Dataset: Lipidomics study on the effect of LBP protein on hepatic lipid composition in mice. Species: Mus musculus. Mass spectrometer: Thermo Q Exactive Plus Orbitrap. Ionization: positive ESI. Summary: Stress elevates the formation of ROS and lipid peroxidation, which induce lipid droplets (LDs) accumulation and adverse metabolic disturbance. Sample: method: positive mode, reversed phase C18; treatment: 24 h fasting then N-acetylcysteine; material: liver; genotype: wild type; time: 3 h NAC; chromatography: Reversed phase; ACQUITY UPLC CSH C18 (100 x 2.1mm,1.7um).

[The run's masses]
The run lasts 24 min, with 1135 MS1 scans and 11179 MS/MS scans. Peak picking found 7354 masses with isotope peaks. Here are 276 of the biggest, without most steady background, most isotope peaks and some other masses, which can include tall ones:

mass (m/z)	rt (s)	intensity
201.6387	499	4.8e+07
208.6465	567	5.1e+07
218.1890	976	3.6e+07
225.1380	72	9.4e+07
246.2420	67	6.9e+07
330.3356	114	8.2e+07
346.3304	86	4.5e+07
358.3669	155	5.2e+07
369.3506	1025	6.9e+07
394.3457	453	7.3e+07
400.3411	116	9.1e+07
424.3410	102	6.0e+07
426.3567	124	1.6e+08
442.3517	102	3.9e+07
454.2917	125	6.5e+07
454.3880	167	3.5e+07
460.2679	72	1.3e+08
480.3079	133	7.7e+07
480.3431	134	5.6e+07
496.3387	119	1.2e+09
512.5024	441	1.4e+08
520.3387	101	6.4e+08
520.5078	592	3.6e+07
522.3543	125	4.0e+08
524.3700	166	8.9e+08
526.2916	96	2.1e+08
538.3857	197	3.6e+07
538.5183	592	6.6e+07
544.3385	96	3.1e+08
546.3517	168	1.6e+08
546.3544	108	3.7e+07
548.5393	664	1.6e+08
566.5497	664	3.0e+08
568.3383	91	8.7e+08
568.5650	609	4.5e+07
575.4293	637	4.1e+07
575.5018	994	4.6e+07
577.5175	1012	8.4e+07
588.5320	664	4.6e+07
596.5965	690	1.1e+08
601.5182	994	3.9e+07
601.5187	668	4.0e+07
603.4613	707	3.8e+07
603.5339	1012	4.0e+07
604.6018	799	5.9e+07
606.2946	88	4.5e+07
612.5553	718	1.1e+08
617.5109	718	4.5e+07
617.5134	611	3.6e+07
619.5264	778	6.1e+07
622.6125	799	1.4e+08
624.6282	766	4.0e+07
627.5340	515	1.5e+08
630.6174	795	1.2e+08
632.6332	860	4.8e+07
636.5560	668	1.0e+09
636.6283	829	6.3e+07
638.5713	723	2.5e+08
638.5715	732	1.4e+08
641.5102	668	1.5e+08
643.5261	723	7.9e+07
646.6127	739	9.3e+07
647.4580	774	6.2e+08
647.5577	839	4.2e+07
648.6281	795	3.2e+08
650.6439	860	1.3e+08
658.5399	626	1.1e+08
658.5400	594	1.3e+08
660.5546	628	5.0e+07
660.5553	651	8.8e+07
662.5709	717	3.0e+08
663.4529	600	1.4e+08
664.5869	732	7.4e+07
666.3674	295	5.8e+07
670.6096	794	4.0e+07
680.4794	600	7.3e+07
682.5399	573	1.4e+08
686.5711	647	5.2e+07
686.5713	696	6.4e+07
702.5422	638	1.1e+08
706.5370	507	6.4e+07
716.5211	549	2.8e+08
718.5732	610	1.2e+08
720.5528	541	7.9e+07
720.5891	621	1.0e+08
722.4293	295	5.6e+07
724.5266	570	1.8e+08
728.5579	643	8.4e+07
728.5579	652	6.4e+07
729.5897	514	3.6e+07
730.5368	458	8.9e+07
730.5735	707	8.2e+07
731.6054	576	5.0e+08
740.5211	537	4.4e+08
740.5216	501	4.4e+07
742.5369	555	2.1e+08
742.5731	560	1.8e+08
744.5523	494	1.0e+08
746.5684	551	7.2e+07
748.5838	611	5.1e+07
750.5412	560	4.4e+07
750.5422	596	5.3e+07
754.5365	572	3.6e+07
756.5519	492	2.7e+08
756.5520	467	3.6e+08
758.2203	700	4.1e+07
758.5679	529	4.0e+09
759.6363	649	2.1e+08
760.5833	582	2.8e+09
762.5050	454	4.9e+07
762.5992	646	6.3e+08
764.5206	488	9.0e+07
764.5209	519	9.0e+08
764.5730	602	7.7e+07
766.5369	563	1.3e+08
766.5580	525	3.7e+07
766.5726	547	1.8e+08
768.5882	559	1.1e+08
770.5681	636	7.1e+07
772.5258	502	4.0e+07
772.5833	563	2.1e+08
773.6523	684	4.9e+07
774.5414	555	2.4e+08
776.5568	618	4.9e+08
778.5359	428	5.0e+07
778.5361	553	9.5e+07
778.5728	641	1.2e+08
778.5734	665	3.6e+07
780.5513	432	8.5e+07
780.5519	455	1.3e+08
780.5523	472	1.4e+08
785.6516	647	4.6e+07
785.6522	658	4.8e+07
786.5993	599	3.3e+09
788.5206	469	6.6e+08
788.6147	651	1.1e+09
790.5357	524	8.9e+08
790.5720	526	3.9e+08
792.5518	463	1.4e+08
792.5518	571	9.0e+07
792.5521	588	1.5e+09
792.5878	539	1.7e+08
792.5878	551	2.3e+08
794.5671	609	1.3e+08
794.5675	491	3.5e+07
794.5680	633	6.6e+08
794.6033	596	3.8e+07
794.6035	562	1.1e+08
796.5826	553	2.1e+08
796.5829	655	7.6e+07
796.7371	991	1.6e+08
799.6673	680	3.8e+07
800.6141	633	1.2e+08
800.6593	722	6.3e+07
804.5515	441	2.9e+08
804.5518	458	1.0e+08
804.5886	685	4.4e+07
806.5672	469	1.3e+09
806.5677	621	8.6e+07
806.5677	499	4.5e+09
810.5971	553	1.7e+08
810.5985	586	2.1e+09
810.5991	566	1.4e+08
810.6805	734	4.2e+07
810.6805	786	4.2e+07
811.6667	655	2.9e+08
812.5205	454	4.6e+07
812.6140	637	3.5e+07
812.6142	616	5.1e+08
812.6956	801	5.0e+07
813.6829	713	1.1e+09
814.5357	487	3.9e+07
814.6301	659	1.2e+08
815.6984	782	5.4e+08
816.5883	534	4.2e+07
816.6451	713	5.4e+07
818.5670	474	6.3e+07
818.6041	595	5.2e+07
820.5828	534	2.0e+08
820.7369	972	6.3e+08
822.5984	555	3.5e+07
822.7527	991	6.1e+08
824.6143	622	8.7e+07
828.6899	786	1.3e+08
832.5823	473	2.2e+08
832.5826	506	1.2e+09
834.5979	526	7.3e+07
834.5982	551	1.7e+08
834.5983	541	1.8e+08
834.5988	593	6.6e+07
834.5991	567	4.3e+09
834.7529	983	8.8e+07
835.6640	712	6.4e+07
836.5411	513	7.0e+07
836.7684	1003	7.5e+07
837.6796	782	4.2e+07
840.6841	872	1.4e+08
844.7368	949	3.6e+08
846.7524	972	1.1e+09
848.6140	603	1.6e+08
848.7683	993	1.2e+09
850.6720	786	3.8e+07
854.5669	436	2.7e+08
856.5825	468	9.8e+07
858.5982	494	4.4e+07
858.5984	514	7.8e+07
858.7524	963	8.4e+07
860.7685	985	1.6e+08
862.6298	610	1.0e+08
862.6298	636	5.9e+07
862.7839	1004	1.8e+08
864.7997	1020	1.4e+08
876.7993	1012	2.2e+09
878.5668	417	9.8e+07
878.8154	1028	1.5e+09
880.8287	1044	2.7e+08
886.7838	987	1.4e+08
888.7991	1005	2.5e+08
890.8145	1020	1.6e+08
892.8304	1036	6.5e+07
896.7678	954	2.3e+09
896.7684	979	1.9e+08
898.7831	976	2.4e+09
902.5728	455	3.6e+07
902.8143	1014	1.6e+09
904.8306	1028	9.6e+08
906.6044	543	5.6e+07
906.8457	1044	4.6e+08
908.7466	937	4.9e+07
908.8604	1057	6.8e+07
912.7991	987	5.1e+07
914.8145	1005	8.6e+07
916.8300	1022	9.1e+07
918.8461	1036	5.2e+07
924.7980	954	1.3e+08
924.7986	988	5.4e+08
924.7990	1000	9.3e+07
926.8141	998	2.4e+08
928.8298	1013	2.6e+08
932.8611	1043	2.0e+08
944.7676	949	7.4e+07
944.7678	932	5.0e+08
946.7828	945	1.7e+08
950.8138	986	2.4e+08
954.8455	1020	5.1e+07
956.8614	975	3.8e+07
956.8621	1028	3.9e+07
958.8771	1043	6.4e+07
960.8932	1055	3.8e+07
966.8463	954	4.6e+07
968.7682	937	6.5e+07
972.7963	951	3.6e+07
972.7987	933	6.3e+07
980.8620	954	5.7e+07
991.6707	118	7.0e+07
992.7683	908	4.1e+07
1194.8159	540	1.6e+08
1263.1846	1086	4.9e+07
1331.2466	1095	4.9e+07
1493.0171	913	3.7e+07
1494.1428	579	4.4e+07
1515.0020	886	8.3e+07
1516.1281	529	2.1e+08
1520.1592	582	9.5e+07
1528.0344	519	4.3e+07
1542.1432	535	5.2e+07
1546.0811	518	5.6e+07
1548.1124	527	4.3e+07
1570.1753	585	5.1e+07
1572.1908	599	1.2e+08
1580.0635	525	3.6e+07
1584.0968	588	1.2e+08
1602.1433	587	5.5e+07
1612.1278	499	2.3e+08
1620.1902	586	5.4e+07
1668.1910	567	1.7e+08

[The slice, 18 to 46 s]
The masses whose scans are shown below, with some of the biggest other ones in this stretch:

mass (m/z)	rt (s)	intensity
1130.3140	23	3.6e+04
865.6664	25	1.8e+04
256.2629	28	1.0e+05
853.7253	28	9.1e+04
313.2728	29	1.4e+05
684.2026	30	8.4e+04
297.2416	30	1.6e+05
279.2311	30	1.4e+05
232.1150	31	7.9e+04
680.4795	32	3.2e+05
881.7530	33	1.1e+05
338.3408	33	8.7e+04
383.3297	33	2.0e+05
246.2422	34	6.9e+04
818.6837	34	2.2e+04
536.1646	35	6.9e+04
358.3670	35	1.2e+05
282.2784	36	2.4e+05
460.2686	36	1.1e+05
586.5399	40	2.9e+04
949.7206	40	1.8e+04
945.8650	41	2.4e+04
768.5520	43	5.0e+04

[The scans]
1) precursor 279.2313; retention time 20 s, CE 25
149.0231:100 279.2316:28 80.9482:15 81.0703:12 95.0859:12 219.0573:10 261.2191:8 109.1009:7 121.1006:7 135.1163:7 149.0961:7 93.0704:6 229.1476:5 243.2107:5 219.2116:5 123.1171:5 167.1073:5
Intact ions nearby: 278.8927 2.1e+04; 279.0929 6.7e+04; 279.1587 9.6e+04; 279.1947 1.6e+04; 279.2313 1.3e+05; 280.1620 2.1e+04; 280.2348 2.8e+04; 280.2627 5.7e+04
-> Assigned ions: 109.1009 C8H13+, 95.0859 C7H11+, 81.0703 C6H9+. Ion formula C18H31O2+; adduct and structure open. The spectrum may be mixed.

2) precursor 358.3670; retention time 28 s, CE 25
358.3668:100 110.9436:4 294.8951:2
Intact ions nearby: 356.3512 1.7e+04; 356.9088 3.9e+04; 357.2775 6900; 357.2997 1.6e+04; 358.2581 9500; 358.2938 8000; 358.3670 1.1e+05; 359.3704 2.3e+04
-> Best ion formula, uncertain: C22H48NO2+. This scan alone may not settle the call.

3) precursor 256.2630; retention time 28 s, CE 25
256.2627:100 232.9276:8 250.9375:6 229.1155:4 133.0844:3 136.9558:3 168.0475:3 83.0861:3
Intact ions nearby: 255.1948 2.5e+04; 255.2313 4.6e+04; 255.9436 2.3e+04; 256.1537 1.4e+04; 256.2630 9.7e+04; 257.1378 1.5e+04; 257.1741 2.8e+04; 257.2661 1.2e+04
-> Best ion formula, uncertain: C16H34NO+. This spectrum alone may not be enough to confirm it.

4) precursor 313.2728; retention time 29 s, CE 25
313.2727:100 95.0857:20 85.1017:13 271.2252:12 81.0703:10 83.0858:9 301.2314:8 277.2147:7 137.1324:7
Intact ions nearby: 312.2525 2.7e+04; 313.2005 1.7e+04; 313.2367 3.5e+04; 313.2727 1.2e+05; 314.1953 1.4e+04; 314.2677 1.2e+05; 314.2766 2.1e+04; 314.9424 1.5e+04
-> Tentatively the lipid MG 16:0 (C19H38O4, [M+H-H2O]+). (p = 0.66)

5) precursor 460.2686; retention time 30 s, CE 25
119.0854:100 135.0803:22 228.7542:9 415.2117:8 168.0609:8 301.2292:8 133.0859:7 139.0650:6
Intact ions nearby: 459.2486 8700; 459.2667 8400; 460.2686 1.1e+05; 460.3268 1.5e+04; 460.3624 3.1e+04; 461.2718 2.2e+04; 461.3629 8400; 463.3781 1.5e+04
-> Best ion formula, uncertain: C26H38NO6+. This scan alone may not settle the call. (p = 0.85)

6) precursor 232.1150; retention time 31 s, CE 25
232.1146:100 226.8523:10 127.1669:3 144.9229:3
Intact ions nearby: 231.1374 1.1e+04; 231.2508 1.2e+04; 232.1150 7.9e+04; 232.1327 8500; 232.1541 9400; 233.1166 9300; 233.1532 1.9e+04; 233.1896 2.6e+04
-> Ion formula C8H19NNaO5+; adduct and structure open. This ion alone may not settle the call.

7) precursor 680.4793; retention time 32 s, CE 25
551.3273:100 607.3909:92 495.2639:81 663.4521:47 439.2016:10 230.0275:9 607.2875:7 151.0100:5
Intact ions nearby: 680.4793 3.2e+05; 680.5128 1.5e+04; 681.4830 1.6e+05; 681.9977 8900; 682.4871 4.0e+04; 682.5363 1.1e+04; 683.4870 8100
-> Peaks explained: 607.3909 C38H56O4P+, 551.3273 C34H48O4P+. [M+NH4]+ of C42H63O4P; probably Tris(2,4-di-tert-butylphenyl)phosphate, CC(C)(C)c1ccc(OP(=O)(Oc2ccc(C(C)(C)C)cc2C(C)(C)C)Oc2ccc(C(C)(C)C)cc2C(C)(C)C)c(C(C)(C)C)c1 or a near isomer. (p = 0.76).
Structure candidates for C42H63O4P [M+NH4]+, most likely first: Tris(2,4-di-tert-butylphenyl)phosphate, CC(C)(C)c1ccc(OP(=O)(Oc2ccc(C(C)(C)C)cc2C(C)(C)C)Oc2ccc(C(C)(C)C)cc2C(C)(C)C)c(C(C)(C)C)c1 (0.36); tris(3,5-ditert-butylphenyl) phosphate, CC(C)(C)c1cc(OP(=O)(Oc2cc(C(C)(C)C)cc(C(C)(C)C)c2)Oc2cc(C(C)(C)C)cc(C(C)(C)C)c2)cc(C(C)(C)C)c1 (0.04); none of these (0.60)

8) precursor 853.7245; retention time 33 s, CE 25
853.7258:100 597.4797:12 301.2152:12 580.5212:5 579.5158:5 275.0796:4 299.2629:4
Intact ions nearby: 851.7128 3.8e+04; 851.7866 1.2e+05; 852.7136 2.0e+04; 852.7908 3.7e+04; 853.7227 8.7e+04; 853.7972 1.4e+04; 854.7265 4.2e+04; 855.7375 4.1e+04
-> Best ion formula, uncertain: C55H97O6+. This scan alone may not settle the call.

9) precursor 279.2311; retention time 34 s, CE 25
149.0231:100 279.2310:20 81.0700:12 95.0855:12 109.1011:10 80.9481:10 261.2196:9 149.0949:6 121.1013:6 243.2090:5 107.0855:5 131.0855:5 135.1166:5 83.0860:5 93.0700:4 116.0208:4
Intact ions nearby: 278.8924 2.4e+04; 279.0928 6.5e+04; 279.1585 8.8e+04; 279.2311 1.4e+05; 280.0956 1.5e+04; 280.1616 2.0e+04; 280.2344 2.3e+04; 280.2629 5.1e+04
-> Assigned product ions: 95.0855 C7H11+, 81.0700 C6H9+. Ion formula C18H31O2+; adduct and structure open. The spectrum may be mixed.

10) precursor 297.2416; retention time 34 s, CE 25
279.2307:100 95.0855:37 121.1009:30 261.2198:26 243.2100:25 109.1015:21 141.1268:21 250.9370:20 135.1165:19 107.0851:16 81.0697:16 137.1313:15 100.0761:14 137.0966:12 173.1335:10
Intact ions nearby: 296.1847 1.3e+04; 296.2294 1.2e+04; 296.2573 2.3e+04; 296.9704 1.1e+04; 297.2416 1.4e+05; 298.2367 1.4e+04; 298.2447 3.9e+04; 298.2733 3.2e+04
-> Precursor loses 3 H2O to 243.2100. Assigned ions: 121.1009 C9H13+, 95.0855 C7H11+. Ion formula C18H33O3+; adduct and structure open.

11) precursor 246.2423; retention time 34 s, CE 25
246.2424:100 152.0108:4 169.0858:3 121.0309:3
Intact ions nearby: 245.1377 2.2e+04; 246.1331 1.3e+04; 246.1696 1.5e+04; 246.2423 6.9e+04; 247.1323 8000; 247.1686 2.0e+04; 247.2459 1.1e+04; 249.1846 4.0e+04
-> Best ion formula, uncertain: C14H32NO2+.

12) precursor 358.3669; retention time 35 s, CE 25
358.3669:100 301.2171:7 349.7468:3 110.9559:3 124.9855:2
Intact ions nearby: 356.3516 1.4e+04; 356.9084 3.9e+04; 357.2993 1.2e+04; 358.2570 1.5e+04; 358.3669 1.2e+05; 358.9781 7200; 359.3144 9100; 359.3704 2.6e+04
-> Best ion formula, uncertain: C22H48NO2+.

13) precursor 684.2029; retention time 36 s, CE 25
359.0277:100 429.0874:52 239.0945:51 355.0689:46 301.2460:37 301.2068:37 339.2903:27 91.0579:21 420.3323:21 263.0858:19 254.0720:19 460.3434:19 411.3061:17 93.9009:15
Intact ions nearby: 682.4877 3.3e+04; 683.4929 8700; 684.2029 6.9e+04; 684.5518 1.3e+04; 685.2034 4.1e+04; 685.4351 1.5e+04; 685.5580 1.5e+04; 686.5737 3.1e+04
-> Likely siloxane background ion. (p = 0.95)

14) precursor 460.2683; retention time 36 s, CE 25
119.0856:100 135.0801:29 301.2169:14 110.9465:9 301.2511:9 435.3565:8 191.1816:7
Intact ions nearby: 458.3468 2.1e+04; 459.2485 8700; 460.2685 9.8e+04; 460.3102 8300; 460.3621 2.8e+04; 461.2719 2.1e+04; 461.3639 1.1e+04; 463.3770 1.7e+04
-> Fragment formulas: 135.0801 C9H11O+, 119.0856 C9H11+. Best ion formula, uncertain: C26H38NO6+. (p = 0.87)

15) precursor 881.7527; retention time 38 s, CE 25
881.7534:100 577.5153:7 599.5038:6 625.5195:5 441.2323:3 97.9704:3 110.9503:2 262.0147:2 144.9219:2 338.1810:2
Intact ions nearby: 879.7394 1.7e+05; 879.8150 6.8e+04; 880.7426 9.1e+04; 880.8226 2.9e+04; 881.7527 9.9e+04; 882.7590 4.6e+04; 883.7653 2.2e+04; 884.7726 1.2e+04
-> C55H102NaO6+; most likely C55H102O6 as [M+Na]+. No structure assigned. (p = 0.91) Class: Glycerolipids. This scan alone may not settle the call.

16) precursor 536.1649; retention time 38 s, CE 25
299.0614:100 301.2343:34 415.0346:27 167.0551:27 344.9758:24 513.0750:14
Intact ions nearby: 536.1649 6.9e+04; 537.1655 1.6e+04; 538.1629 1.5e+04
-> Likely siloxane background ion. (p = 0.95)

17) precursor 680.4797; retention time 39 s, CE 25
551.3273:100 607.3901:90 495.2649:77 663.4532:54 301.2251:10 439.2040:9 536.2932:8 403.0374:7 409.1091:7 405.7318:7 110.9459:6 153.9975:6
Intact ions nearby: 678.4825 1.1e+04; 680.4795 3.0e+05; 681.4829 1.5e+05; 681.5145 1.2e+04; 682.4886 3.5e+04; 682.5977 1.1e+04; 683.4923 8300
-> Assigned ions: 607.3901 C38H56O4P+, 551.3273 C34H48O4P+, 495.2649 C30H40O4P+. [M+NH4]+ of C42H63O4P; probably Tris(2,4-di-tert-butylphenyl)phosphate, CC(C)(C)c1ccc(OP(=O)(Oc2ccc(C(C)(C)C)cc2C(C)(C)C)Oc2ccc(C(C)(C)C)cc2C(C)(C)C)c(C(C)(C)C)c1 or a near isomer. (p = 0.75).
Structure candidates for C42H63O4P [M+NH4]+, most likely first: Tris(2,4-di-tert-butylphenyl)phosphate, CC(C)(C)c1ccc(OP(=O)(Oc2ccc(C(C)(C)C)cc2C(C)(C)C)Oc2ccc(C(C)(C)C)cc2C(C)(C)C)c(C(C)(C)C)c1 (0.35); tris(3,5-ditert-butylphenyl) phosphate, CC(C)(C)c1cc(OP(=O)(Oc2cc(C(C)(C)C)cc(C(C)(C)C)c2)Oc2cc(C(C)(C)C)cc(C(C)(C)C)c2)cc(C(C)(C)C)c1 (0.04); none of these (0.61)

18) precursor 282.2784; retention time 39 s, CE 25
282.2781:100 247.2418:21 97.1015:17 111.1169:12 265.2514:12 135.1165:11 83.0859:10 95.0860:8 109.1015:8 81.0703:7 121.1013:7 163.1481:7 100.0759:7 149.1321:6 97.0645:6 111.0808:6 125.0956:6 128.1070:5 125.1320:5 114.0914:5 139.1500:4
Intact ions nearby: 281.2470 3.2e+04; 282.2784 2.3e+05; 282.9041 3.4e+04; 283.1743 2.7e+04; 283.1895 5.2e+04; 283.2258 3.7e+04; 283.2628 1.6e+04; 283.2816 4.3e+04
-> Assigned ions: 247.2418 C18H31+, 135.1165 C10H15+, 111.1169 C8H15+, 97.1015 C7H13+, 95.0860 C7H11+, 83.0859 C6H11+. Tentative: FA 18:1 amide (C18H35NO, [M+H]+). Double-bond position and branching are not determined.

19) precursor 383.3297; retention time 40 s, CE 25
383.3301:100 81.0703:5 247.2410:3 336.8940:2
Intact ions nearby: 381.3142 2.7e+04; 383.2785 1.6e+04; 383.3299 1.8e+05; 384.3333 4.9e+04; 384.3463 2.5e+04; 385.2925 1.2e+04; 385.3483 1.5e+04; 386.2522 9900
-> Best ion formula, uncertain: C27H43O+. (p = 0.72) Class: Steroids and steroid derivatives.

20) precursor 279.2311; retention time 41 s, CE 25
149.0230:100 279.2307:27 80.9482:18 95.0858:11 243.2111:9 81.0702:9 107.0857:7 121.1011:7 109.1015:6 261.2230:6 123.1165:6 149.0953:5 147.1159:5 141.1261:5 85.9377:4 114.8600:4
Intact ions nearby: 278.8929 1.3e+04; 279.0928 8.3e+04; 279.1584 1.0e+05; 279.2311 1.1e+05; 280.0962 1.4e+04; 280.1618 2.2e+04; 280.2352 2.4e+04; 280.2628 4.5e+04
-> Peaks explained: 243.2111 C18H27+, 95.0858 C7H11+. Ion formula C18H31O2+; adduct and structure open. The spectrum may be mixed.

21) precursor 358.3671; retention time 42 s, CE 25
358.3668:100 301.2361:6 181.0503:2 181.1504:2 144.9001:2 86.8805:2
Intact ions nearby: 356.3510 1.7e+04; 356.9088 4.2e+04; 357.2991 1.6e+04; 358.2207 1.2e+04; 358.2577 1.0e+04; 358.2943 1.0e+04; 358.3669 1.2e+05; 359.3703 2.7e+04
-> Best ion formula, uncertain: C22H48NO2+.

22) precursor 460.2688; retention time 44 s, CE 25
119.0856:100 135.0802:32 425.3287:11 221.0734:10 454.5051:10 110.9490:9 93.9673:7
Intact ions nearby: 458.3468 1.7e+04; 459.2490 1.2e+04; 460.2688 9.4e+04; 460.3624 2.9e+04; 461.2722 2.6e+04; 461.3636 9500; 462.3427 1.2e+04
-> Best ion formula, uncertain: C26H38NO6+. This scan alone may not settle the call. (p = 0.85)

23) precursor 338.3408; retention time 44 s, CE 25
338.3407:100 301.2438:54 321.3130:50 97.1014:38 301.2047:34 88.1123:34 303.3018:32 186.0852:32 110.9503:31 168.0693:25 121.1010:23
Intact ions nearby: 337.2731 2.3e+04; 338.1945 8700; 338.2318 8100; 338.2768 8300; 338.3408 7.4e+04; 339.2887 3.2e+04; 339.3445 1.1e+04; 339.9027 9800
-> Fragments: 121.1010 C9H13+, 97.1014 C7H13+, 88.1123 C5H14N+. Best ion formula, uncertain: C22H44NO+.

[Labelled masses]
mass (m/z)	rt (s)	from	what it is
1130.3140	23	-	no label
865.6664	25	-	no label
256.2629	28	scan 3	tentatively C16H34NO+
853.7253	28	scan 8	tentatively C55H97O6+
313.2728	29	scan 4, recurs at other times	tentatively MG 16:0, C19H38O4 [M+H-H2O]+ (perhaps background, or a peak's tail)
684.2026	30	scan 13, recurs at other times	probably a siloxane background ion (perhaps background, or a peak's tail)
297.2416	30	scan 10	probably C18H33O3+
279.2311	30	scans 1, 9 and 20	probably C18H31O2+ (the spectrum may be mixed)
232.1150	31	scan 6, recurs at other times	probably C8H19NNaO5+ (perhaps background, or a peak's tail)
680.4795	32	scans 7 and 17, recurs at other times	likely Tris(2,4-di-tert-butylphenyl)phosphate or an isomer, C42H63O4P [M+NH4]+, usually a lab contaminant (perhaps background, or a peak's tail)
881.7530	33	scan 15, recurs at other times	probably C55H102O6 [M+Na]+ (perhaps background, or a peak's tail)
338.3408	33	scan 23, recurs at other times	tentatively C22H44NO+ (perhaps background, or a peak's tail)
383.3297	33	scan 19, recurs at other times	tentatively C27H43O+ (perhaps background, or a peak's tail)
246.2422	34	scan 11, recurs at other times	tentatively C14H32NO2+ (perhaps background, or a peak's tail)
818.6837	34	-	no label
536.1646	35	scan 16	probably a siloxane background ion
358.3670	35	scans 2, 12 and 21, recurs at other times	tentatively C22H48NO2+ (perhaps background, or a peak's tail)
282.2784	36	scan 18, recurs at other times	tentatively FA 18:1 amide or an isomer, C18H35NO [M+H]+, usually a lab contaminant (perhaps background, or a peak's tail)
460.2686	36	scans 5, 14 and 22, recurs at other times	tentatively C26H38NO6+ (perhaps background, or a peak's tail)
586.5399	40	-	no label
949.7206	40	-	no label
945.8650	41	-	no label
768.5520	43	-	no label